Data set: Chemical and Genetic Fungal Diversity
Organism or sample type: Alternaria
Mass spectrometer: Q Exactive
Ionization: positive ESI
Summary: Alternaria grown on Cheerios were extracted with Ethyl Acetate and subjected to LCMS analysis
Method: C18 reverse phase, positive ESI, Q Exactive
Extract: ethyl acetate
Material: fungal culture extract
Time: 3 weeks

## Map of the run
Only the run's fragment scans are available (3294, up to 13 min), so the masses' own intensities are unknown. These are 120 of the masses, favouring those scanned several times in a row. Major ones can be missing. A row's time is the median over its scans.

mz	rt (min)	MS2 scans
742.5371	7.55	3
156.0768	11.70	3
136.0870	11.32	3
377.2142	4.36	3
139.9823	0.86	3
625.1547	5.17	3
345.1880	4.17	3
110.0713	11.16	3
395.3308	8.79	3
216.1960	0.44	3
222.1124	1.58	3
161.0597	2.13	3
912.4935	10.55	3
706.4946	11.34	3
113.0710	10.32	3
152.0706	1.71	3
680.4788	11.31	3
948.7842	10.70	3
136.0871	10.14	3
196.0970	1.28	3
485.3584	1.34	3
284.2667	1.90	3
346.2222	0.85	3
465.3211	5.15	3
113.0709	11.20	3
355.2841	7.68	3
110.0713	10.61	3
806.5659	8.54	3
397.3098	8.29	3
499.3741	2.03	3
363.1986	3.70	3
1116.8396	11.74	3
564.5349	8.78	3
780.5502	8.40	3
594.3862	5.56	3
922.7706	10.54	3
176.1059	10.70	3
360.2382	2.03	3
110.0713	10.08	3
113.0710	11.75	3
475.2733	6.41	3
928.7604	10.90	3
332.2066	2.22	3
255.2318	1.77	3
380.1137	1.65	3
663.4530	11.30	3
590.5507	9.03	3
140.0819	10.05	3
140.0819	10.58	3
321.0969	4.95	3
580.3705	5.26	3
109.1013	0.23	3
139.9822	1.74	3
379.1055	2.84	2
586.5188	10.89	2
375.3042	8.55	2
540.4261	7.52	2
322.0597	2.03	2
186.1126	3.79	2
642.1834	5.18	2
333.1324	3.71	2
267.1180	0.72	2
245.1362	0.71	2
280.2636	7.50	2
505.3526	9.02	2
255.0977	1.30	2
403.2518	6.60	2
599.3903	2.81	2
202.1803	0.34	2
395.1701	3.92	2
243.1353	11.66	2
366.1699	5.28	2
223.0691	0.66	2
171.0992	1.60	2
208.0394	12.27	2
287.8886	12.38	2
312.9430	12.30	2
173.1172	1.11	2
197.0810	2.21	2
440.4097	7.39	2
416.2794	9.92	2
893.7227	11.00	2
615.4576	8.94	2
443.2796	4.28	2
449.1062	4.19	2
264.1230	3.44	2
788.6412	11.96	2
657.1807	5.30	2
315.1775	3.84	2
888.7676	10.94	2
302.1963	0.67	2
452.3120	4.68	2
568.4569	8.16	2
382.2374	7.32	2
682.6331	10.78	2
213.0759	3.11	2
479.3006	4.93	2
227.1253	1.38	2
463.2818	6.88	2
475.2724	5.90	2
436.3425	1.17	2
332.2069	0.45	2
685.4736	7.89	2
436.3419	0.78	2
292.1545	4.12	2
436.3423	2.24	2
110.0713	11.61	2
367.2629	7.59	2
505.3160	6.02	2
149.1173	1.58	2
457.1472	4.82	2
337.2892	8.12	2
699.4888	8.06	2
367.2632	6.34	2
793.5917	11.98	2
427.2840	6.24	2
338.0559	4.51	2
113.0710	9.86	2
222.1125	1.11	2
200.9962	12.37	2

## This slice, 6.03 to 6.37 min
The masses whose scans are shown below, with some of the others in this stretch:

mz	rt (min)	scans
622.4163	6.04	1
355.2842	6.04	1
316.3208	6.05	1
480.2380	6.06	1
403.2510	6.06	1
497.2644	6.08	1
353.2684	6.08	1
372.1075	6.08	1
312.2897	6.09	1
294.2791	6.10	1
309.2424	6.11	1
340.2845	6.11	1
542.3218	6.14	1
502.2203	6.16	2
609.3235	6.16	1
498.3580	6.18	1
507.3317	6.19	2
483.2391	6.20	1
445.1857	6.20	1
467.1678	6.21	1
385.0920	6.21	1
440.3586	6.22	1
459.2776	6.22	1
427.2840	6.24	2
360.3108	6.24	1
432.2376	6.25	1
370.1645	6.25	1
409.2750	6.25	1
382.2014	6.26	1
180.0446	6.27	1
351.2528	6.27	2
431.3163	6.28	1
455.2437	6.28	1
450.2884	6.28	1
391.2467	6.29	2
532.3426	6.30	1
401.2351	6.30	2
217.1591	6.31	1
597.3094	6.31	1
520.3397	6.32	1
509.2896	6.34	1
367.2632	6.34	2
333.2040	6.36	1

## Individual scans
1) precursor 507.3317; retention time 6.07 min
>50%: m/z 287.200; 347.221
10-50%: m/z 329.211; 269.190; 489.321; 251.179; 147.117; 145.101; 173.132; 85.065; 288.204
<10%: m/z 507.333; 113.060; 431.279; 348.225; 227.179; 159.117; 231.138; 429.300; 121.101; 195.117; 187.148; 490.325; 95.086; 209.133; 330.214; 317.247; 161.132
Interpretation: Ion formula C29H47O7+; adduct and structure open.
Assigned peaks:
- 85.065 = C5H9O+
- 95.086 = C7H11+
- 113.060 = C6H9O2+
- 121.101 = C9H13+
- 145.101 = C11H13+
- 147.117 = C11H15+
- 159.117 = C12H15+
- 161.132 = C12H17+
- 173.132 = C13H17+
- 187.148 = C14H19+
- 195.117 = C15H15+
- 209.133 = C16H17+
- 227.179 = C17H23+
- 231.138 = C15H19O2+
- 251.179 = C19H23+
- 269.190 = C19H25O+
- 287.200 = C19H27O2+
- 317.247 = C21H33O2+ (loss of C8H14O5)
- 329.211 = C21H29O3+ (loss of C8H18O4)
- 347.221 = C21H31O4+ (loss of C8H16O3)
- 429.300 = C27H41O4+ (loss of C2H6O3)
- 431.279 = C26H39O5+ (loss of C3H8O2)
- 489.321 = C29H45O6+ (loss of H2O)
- 507.333 = C29H47O7+ (precursor)

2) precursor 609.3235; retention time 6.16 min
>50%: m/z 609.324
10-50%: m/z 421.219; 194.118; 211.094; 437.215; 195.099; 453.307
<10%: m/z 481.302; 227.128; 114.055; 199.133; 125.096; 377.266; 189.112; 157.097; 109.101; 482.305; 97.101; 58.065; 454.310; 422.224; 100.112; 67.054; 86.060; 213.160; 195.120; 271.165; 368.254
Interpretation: Ion formula probably C30H50NaO11+.
Assigned peaks:
- 67.054 = C5H7+
- 97.101 = C7H13+
- 109.101 = C8H13+
- 125.096 = C8H13O+
- 189.112 = C9H17O4+
- 195.099 = C9H16NaO3+
- 199.133 = C11H19O3+
- 211.094 = C9H16NaO4+
- 227.128 = C12H19O4+
- 377.266 = C21H38NaO4+
- 421.219 = C21H34NaO7+ (loss of C9H16O4)
- 437.215 = C21H34NaO8+ (loss of C9H16O3)
- 453.307 = C22H45O9+ (loss of C8H5NaO2)
- 481.302 = C23H45O10+ (loss of C7H5NaO)
- 609.324 = C30H50NaO11+ (precursor)

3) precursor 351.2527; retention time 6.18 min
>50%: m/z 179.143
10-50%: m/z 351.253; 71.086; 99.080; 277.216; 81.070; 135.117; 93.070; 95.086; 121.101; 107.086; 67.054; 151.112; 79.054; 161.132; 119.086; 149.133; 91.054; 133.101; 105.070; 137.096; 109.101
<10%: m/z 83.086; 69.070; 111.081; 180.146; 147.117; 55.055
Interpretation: Ion formula C21H35O4+; adduct and structure open.
Assigned peaks:
- 55.055 = C4H7+
- 67.054 = C5H7+
- 69.070 = C5H9+
- 71.086 = C5H11+
- 79.054 = C6H7+
- 81.070 = C6H9+
- 83.086 = C6H11+
- 91.054 = C7H7+
- 93.070 = C7H9+
- 95.086 = C7H11+
- 99.080 = C6H11O+
- 105.070 = C8H9+
- 107.086 = C8H11+
- 109.101 = C8H13+
- 111.081 = C7H11O+
- 119.086 = C9H11+
- 121.101 = C9H13+
- 133.101 = C10H13+
- 135.117 = C10H15+
- 137.096 = C9H13O+
- 147.117 = C11H15+
- 149.133 = C11H17+
- 151.112 = C10H15O+
- 161.132 = C12H17+ (loss of C9H18O4)
- 179.143 = C12H19O+ (loss of C9H16O3)
- 277.216 = C18H29O2+ (loss of C3H6O2)
- 351.253 = C21H35O4+ (precursor)

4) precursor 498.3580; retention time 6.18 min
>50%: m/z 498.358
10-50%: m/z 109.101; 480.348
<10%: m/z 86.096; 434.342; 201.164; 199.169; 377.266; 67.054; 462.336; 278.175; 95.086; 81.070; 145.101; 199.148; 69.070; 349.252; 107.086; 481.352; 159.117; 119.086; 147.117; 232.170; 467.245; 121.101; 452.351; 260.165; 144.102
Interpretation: Ion formula C31H48NO4+; adduct and structure open.
Assigned peaks:
- 67.054 = C5H7+
- 69.070 = C5H9+
- 81.070 = C6H9+
- 86.096 = C5H12N+
- 95.086 = C7H11+
- 107.086 = C8H11+
- 109.101 = C8H13+
- 119.086 = C9H11+
- 121.101 = C9H13+
- 144.102 = C7H14NO2+
- 145.101 = C11H13+
- 147.117 = C11H15+
- 159.117 = C12H15+
- 199.148 = C15H19+
- 199.169 = C12H23O2+
- 201.164 = C15H21+
- 232.170 = C15H22NO+
- 260.165 = C16H22NO2+
- 278.175 = C16H24NO3+
- 349.252 = C25H33O+ (loss of C6H15NO3)
- 434.342 = C30H44NO+ (loss of CH2O2 + H2O)
- 452.351 = C30H46NO2+ (loss of CH2O2)
- 462.336 = C31H44NO2+ (loss of 2 H2O)
- 480.348 = C31H46NO3+ (loss of H2O)
- 498.358 = C31H48NO4+ (precursor)

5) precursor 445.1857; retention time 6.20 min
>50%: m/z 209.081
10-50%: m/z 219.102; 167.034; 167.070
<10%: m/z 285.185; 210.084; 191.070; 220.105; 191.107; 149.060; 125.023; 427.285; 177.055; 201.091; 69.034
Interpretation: Likely formula C24H28O8 ([M+H]+, ion C24H29O8+).
Candidates for C24H28O8 [M+H]+, with the chance of each:
- Mallotojaponin, COc1c(C)c(O)c(C(C)=O)c(O)c1Cc1c(O)c(CC=C(C)C)c(O)c(C(C)=O)c1O: 38%
- something else: 62%
Assigned peaks:
- 167.034 = C8H7O4+
- 167.070 = C9H11O3+
- 191.070 = C11H11O3+
- 209.081 = C11H13O4+
- 219.102 = C13H15O3+
- 285.185 = C19H25O2+ (loss of C5H4O6)

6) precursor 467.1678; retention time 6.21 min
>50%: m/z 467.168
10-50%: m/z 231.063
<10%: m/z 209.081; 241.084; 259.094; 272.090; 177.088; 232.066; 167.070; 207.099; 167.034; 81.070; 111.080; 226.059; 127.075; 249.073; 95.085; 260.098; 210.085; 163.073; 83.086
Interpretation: Appears at about the same time as scan 5, and together they fit one molecule, C24H28O8, as [M+H]+ there and [M+Na]+ here. So this ion is probably C24H28NaO8+.
Candidates for C24H28O8 [M+Na]+, with the chance of each:
- Mallotojaponin, COc1c(C)c(O)c(C(C)=O)c(O)c1Cc1c(O)c(CC=C(C)C)c(O)c(C(C)=O)c1O: 16%
- mallotochroman, COc1c(C)c(O)c(C(C)=O)c(O)c1Cc1c(O)c2c(c(C(C)=O)c1O)OC(C)(C)CC2: 3%
- something else: 81%
Assigned peaks:
- 167.034 = C8H7O4+
- 167.070 = C9H11O3+
- 177.088 = C9H14NaO2+
- 207.099 = C10H16NaO3+
- 209.081 = C11H13O4+
- 231.063 = C11H12NaO4+
- 241.084 = C13H14NaO3+
- 259.094 = C13H16NaO4+
- 467.168 = C24H28NaO8+ (precursor)

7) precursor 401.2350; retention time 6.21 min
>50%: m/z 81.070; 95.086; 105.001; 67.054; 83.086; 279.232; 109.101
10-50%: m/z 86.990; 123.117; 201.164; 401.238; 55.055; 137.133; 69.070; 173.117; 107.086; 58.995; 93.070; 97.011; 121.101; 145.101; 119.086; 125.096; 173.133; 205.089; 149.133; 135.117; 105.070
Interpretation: Candidate ion formulas, none certain: C21H37O5S+ 0.76. The first would be C21H36O5S as [M+H]+. If C21H37O5S+: fragment formulas: 279.232 C18H31O2+, 205.089 C9H17O3S+, 201.164 C15H21+, 173.133 C13H17+, 173.117 C9H17O3+, 149.133 C11H17+, 145.101 C11H13+, 137.133 C10H17+, 135.117 C10H15+, 125.096 C8H13O+, 123.117 C9H15+, 121.101 C9H13+, 119.086 C9H11+, 109.101 C8H13+, 107.086 C8H11+, 105.070 C8H9+, 105.001 C3H5O2S+, 97.011 C5H5S+, 95.086 C7H11+, 93.070 C7H9+, 86.990 C3H3OS+, 83.086 C6H11+, 81.070 C6H9+, 69.070 C5H9+, 67.054 C5H7+, 58.995 C2H3S+, 55.055 C4H7+.

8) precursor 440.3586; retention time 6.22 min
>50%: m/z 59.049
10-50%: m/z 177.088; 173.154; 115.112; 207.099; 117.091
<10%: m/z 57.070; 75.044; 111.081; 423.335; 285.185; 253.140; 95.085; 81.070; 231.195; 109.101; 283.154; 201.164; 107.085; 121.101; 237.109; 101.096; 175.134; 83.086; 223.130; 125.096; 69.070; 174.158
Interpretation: Likely formula C22H46O7 ([M+NH4]+, ion C22H50NO7+). Likely class: Organooxygen compounds.
Candidates for C22H46O7 [M+NH4]+, with the chance of each:
- CCCCOCC(C)OCC(C)OCC(C)OCC(C)OCC(C)OCC(C)O: 44%
- CCCCOC(C)COC(C)COC(C)COC(C)COC(C)COC(C)CO: 14%
- CC(C)COC(C)COC(C)COC(C)COC(C)COC(C)COC(C)CO: 5%
- something else: 37%
Assigned peaks:
- 57.070 = C4H9+
- 59.049 = C3H7O+
- 75.044 = C3H7O2+
- 95.085 = C7H11+
- 111.081 = C7H11O+
- 115.112 = C7H15O+
- 117.091 = C6H13O2+
- 173.154 = C10H21O2+

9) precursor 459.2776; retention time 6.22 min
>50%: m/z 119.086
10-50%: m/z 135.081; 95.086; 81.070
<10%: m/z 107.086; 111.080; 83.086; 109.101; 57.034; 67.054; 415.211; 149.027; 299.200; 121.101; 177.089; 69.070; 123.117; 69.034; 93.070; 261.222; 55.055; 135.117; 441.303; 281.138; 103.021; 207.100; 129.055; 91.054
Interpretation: Candidate ion formulas, none certain: C24H43O6S+ 0.75. If C24H43O6S+: fragment formulas: 261.222 C18H29O+, 149.027 C5H9O3S+, 135.081 C9H11O+, 123.117 C9H15+, 121.101 C9H13+, 119.086 C9H11+, 111.080 C7H11O+, 109.101 C8H13+, 107.086 C8H11+, 95.086 C7H11+, 93.070 C7H9+, 83.086 C6H11+, 81.070 C6H9+, 69.070 C5H9+, 69.034 C4H5O+, 67.054 C5H7+, 57.034 C3H5O+, 55.055 C4H7+.

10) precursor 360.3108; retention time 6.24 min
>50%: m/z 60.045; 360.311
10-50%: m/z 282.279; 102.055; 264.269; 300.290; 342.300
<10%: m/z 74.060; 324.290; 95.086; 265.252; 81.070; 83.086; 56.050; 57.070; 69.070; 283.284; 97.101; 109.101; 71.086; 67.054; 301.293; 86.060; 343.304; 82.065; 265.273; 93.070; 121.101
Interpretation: Cer 20:0;O3, C20H41NO4, [M+H]+ (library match). Sum composition; the individual chains are not resolved.
Assigned peaks:
- 56.050 = C3H6N+
- 57.070 = C4H9+
- 60.045 = C2H6NO+
- 67.054 = C5H7+
- 69.070 = C5H9+
- 71.086 = C5H11+
- 74.060 = C3H8NO+
- 81.070 = C6H9+
- 82.065 = C5H8N+
- 83.086 = C6H11+
- 86.060 = C4H8NO+
- 93.070 = C7H9+
- 95.086 = C7H11+
- 97.101 = C7H13+
- 102.055 = C4H8NO2+
- 109.101 = C8H13+
- 121.101 = C9H13+
- 264.269 = C18H34N+
- 265.252 = C18H33O+
- 282.279 = C18H36NO+ (loss of C2H6O3)
- 300.290 = C18H38NO2+ (loss of C2H4O2)
- 324.290 = C20H38NO2+ (loss of 2 H2O)
- 342.300 = C20H40NO3+ (loss of H2O)
- 360.311 = C20H42NO4+ (precursor)

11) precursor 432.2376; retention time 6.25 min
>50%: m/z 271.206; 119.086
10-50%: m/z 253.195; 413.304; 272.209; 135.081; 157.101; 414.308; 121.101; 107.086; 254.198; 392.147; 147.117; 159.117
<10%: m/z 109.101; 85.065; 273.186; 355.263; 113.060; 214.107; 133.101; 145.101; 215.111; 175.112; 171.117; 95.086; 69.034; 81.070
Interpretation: Ion formula C24H34NO6+; adduct and structure open. A better scan would help confirm this.
Assigned peaks:
- 69.034 = C4H5O+
- 81.070 = C6H9+
- 85.065 = C5H9O+
- 95.086 = C7H11+
- 107.086 = C8H11+
- 109.101 = C8H13+
- 113.060 = C6H9O2+
- 119.086 = C9H11+
- 121.101 = C9H13+
- 133.101 = C10H13+
- 135.081 = C9H11O+
- 145.101 = C11H13+
- 147.117 = C11H15+
- 157.101 = C12H13+
- 159.117 = C12H15+
- 171.117 = C13H15+
- 175.112 = C12H15O+
- 214.107 = C10H16NO4+
- 253.195 = C19H25+ (loss of C5H9NO6)
- 271.206 = C19H27O+ (loss of C5H7NO5)
- 273.186 = C18H25O2+ (loss of C6H9NO4)

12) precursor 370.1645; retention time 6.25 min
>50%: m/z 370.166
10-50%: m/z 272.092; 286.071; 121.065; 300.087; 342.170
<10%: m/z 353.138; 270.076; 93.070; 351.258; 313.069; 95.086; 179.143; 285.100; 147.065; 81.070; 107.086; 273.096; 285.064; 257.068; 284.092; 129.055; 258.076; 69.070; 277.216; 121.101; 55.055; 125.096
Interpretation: Ion formula probably C21H24NO5+.
Assigned peaks:
- 55.055 = C4H7+
- 69.070 = C5H9+
- 81.070 = C6H9+
- 93.070 = C7H9+
- 95.086 = C7H11+
- 107.086 = C8H11+
- 121.065 = C8H9O+
- 121.101 = C9H13+
- 125.096 = C8H13O+
- 129.055 = C6H9O3+
- 147.065 = C6H11O4+
- 179.143 = C12H19O+ (loss of C9H5NO4)
- 258.076 = C14H12NO4+ (loss of C7H12O)
- 270.076 = C15H12NO4+ (loss of C6H12O)
- 272.092 = C15H14NO4+ (loss of C6H10O)
- 284.092 = C16H14NO4+ (loss of C5H10O)
- 285.100 = C16H15NO4+•
- 286.071 = C15H12NO5+ (loss of C6H12)
- 300.087 = C16H14NO5+ (loss of C5H10)
- 342.170 = C20H24NO4+ (loss of CO)
- 353.138 = C21H21O5+ (loss of NH3)
- 370.166 = C21H24NO5+ (precursor)

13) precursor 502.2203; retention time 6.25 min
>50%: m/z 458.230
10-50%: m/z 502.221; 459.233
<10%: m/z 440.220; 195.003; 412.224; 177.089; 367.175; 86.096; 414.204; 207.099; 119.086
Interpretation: Likely formula C28H33NO6 ([M+Na]+, ion C28H33NNaO6+).
Candidates for C28H33NO6 [M+Na]+, with the chance of each:
- CC1C=COC(=O)OC23C(O)=NC(Cc4ccccc4)C2C(C)C2(C)OC2C3C=CCC(C)C1=O: 9%
- CC1=C(C)C2C(Cc3ccccc3)NC(=O)C23OC(=O)OC=CC(C)C(=O)C(C)CC=CC3C1O (in silico): 3%
- something else: 88%
Assigned peaks:
- 412.224 = C26H31NNaO2+ (loss of C2H2O4)
- 440.220 = C27H31NNaO3+ (loss of CH2O3)
- 458.230 = C27H33NNaO4+ (loss of CO2)
- 502.221 = C28H33NNaO6+ (precursor)

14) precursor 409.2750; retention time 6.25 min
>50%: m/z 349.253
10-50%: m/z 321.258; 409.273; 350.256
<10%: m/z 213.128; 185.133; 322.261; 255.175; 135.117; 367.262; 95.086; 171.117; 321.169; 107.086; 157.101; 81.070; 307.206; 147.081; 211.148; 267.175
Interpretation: Ion formula C27H37O3+; adduct and structure open.
Assigned peaks:
- 185.133 = C14H17+
- 213.128 = C15H17O+ (loss of C12H20O2)
- 321.258 = C24H33+ (loss of C3H4O3)
- 349.253 = C25H33O+ (loss of C2H4O2)
- 409.273 = C27H37O3+ (precursor)

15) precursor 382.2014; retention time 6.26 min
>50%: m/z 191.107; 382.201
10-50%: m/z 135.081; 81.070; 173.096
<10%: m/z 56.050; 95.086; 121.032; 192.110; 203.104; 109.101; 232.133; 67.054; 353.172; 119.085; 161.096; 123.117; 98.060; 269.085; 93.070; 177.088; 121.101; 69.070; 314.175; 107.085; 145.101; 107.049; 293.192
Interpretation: Ion formula C23H28NO4+; adduct and structure open.
Assigned peaks:
- 56.050 = C3H6N+
- 67.054 = C5H7+
- 69.070 = C5H9+
- 81.070 = C6H9+
- 93.070 = C7H9+
- 95.086 = C7H11+
- 98.060 = C5H8NO+
- 109.101 = C8H13+
- 119.085 = C9H11+
- 121.101 = C9H13+
- 123.117 = C9H15+
- 135.081 = C9H11O+
- 161.096 = C11H13O+
- 173.096 = C12H13O+
- 191.107 = C12H15O2+ (loss of C11H13NO2)
- 232.133 = C14H18NO2+ (loss of C9H10O2)
- 314.175 = C19H24NO3+ (loss of C4H4O)
- 382.201 = C23H28NO4+ (precursor)

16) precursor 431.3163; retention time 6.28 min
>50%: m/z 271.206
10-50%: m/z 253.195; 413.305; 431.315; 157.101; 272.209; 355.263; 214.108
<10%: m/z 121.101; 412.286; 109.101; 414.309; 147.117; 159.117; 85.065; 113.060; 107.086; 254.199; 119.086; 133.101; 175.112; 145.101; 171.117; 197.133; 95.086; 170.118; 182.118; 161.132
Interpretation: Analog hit: diosgenin | CC1CCC2(OC1)OC1CC3C4CC=C5CC(O)CCC5(C)C4CCC3(C)C1C2C | [M+H]+ | delta +15.9949 | +O. Formula C27H42O4, [M+H]+. The link is tentative.
Assigned peaks:
- 95.086 = C7H11+
- 107.086 = C8H11+
- 109.101 = C8H13+
- 119.086 = C9H11+
- 121.101 = C9H13+
- 133.101 = C10H13+
- 145.101 = C11H13+
- 147.117 = C11H15+
- 157.101 = C12H13+
- 159.117 = C12H15+
- 161.132 = C12H17+
- 171.117 = C13H15+
- 175.112 = C12H15O+
- 197.133 = C15H17+
- 253.195 = C19H25+ (loss of C8H18O4)
- 271.206 = C19H27O+ (loss of C8H16O3)
- 431.315 = C27H43O4+ (precursor)

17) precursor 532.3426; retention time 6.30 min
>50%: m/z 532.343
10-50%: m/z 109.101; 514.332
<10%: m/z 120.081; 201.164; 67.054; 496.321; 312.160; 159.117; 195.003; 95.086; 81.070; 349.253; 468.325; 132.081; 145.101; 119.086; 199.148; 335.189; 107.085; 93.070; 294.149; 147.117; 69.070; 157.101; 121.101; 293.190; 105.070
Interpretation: Precursor ion composition C34H46NO4+; no structure assigned.
Assigned peaks:
- 67.054 = C5H7+
- 69.070 = C5H9+
- 81.070 = C6H9+
- 93.070 = C7H9+
- 95.086 = C7H11+
- 105.070 = C8H9+
- 107.085 = C8H11+
- 109.101 = C8H13+
- 119.086 = C9H11+
- 120.081 = C8H10N+
- 121.101 = C9H13+
- 132.081 = C9H10N+
- 145.101 = C11H13+
- 147.117 = C11H15+
- 157.101 = C12H13+
- 159.117 = C12H15+
- 199.148 = C15H19+
- 201.164 = C15H21+
- 293.190 = C21H25O+
- 294.149 = C19H20NO2+
- 312.160 = C19H22NO3+
- 335.189 = C22H25NO2+•
- 349.253 = C25H33O+ (loss of C9H13NO3)
- 468.325 = C33H42NO+ (loss of CH2O2 + H2O)
- 496.321 = C34H42NO2+ (loss of 2 H2O)
- 514.332 = C34H44NO3+ (loss of H2O)
- 532.343 = C34H46NO4+ (precursor)

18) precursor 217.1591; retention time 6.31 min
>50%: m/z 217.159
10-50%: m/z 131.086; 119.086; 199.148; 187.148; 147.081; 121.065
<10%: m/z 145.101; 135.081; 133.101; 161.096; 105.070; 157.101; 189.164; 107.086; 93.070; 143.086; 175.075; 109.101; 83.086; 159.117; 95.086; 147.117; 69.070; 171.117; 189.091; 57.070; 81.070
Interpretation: [M+H-H2O]+ of C15H22O2; best candidate, uncertain: 9-phenyl nonanoic acid, O=C(O)CCCCCCCCc1ccccc1.
Candidates for C15H22O2 [M+H-H2O]+, with the chance of each:
- 9-phenyl nonanoic acid, O=C(O)CCCCCCCCc1ccccc1: 62%
- something else: 38%
Assigned peaks:
- 57.070 = C4H9+ (loss of C11H12O)
- 69.070 = C5H9+ (loss of C10H12O)
- 81.070 = C6H9+ (loss of C9H12O)
- 83.086 = C6H11+ (loss of C9H10O)
- 93.070 = C7H9+ (loss of C8H12O)
- 95.086 = C7H11+ (loss of C8H10O)
- 105.070 = C8H9+ (loss of C7H12O)
- 107.086 = C8H11+ (loss of C7H10O)
- 109.101 = C8H13+ (loss of C7H8O)
- 119.086 = C9H11+ (loss of C6H10O)
- 121.065 = C8H9O+ (loss of C7H12)
- 131.086 = C10H11+ (loss of C5H10O)
- 133.101 = C10H13+ (loss of C5H8O)
- 135.081 = C9H11O+ (loss of C6H10)
- 143.086 = C11H11+ (loss of C4H10O)
- 145.101 = C11H13+ (loss of C4H8O)
- 147.081 = C10H11O+ (loss of C5H10)
- 147.117 = C11H15+ (loss of C4H6O)
- 157.101 = C12H13+ (loss of C3H8O)
- 159.117 = C12H15+ (loss of C3H6O)
- 161.096 = C11H13O+ (loss of C4H8)
- 171.117 = C13H15+ (loss of C2H6O)
- 187.148 = C14H19+ (loss of CH2O)
- 189.164 = C14H21+ (loss of CO)
- 199.148 = C15H19+ (loss of H2O)
- 217.159 = C15H21O+ (precursor)

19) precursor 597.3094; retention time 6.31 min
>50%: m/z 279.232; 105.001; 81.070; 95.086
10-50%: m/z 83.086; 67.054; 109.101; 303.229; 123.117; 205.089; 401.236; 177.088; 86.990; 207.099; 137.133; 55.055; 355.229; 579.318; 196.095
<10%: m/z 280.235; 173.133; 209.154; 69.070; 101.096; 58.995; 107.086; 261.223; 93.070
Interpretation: Fragments with one fitting formula: 173.133 C13H17+, 137.133 C10H17+, 123.117 C9H15+, 109.101 C8H13+, 107.086 C8H11+, 101.096 C6H13O+, 95.086 C7H11+, 93.070 C7H9+, 83.086 C6H11+, 81.070 C6H9+, 69.070 C5H9+, 67.054 C5H7+, 55.055 C4H7+.

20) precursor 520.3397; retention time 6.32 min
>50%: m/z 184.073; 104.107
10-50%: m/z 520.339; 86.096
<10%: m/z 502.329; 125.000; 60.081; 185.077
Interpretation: lysophosphatidylcholine; LPC 18:2; C26H50NO7P; [M+H]+.
Assigned peaks:
- 86.096 = C5H12N+
- 104.107 = C5H14NO+
- 125.000 = C2H6O4P+
- 184.073 = C5H15NO4P+
- 502.329 = C26H49NO6P+ (loss of H2O)
- 520.339 = C26H51NO7P+ (precursor)

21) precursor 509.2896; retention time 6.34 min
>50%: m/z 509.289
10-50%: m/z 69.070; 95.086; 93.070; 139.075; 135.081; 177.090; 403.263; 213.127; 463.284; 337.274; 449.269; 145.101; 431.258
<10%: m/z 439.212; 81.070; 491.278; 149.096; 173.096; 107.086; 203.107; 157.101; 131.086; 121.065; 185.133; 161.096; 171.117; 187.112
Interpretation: Ion formula C31H41O6+; adduct and structure open.
Assigned peaks:
- 69.070 = C5H9+
- 81.070 = C6H9+
- 93.070 = C7H9+
- 95.086 = C7H11+
- 107.086 = C8H11+
- 121.065 = C8H9O+
- 131.086 = C10H11+
- 135.081 = C9H11O+
- 139.075 = C8H11O2+
- 145.101 = C11H13+
- 149.096 = C10H13O+
- 157.101 = C12H13+
- 161.096 = C11H13O+
- 171.117 = C13H15+
- 173.096 = C12H13O+
- 177.090 = C11H13O2+
- 185.133 = C14H17+
- 187.112 = C13H15O+
- 203.107 = C13H15O2+
- 213.127 = C15H17O+
- 403.263 = C28H35O2+ (loss of C3H6O4)
- 431.258 = C29H35O3+ (loss of C2H6O3)
- 439.212 = C26H31O6+ (loss of C5H10)
- 449.269 = C29H37O4+ (loss of C2H4O2)
- 463.284 = C30H39O4+ (loss of CH2O2)
- 509.289 = C31H41O6+ (precursor)

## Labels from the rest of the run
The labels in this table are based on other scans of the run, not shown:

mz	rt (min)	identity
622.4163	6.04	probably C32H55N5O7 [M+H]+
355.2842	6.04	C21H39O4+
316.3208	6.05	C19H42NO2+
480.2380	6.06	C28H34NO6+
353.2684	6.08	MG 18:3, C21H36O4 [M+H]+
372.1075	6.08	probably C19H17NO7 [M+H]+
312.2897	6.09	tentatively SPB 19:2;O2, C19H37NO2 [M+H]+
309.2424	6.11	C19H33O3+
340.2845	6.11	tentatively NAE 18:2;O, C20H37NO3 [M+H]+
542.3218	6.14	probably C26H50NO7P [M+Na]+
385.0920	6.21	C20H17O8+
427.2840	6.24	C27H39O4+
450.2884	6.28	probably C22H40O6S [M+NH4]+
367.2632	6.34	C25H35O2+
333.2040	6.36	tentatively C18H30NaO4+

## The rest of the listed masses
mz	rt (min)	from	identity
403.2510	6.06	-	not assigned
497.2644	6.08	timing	probably [M+NH4]+ of the molecule that gives 502.2203 (C28H33NO6)
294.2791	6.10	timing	probably [M+H-H2O]+ of the molecule that gives 312.2897 (tentatively SPB 19:2;O2)
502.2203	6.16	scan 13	probably C28H33NO6 [M+Na]+
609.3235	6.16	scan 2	tentatively C30H50NaO11+
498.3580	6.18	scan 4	C31H48NO4+
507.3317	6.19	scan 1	C29H47O7+
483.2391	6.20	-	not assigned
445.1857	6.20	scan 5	probably C24H28O8 [M+H]+
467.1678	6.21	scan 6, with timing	probably [M+Na]+ of the molecule that gives 445.1857 (C24H28O8)
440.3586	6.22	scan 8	probably C22H46O7 [M+NH4]+
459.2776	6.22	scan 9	not assigned
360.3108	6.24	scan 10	putatively Cer 20:0;O3, C20H41NO4 [M+H]+
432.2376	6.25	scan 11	probably C24H34NO6+
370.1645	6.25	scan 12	tentatively C21H24NO5+
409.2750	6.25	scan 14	C27H37O3+
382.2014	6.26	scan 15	C23H28NO4+
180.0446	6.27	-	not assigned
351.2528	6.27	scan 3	C21H35O4+
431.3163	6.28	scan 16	probably C27H42O4 [M+H]+
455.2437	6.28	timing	probably [M+Na]+ of the molecule that gives 450.2884 (C22H40O6S)
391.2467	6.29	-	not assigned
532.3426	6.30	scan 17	C34H46NO4+
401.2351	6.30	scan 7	not assigned
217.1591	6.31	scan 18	tentatively 9-phenyl nonanoic acid, C15H22O2 [M+H-H2O]+, often an added standard
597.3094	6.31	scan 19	not assigned
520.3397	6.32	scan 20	LPC 18:2, C26H50NO7P [M+H]+
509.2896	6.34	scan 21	C31H41O6+

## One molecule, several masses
- At 6.09 min, 2 masses probably come from one molecule, tentatively SPB 19:2;O2 (C19H37NO2): 312.2897 [M+H]+ and 294.2791 [M+H-H2O]+.
- At 6.16 min, 2 masses probably come from one molecule, C28H33NO6: 502.2203 [M+Na]+ and 497.2644 [M+NH4]+.
- At 6.20 min, 2 masses probably come from one molecule, C24H28O8: 445.1857 [M+H]+ and 467.1678 [M+Na]+.
- At 6.28 min, 2 masses probably come from one molecule, C22H40O6S: 450.2884 [M+NH4]+ and 455.2437 [M+Na]+.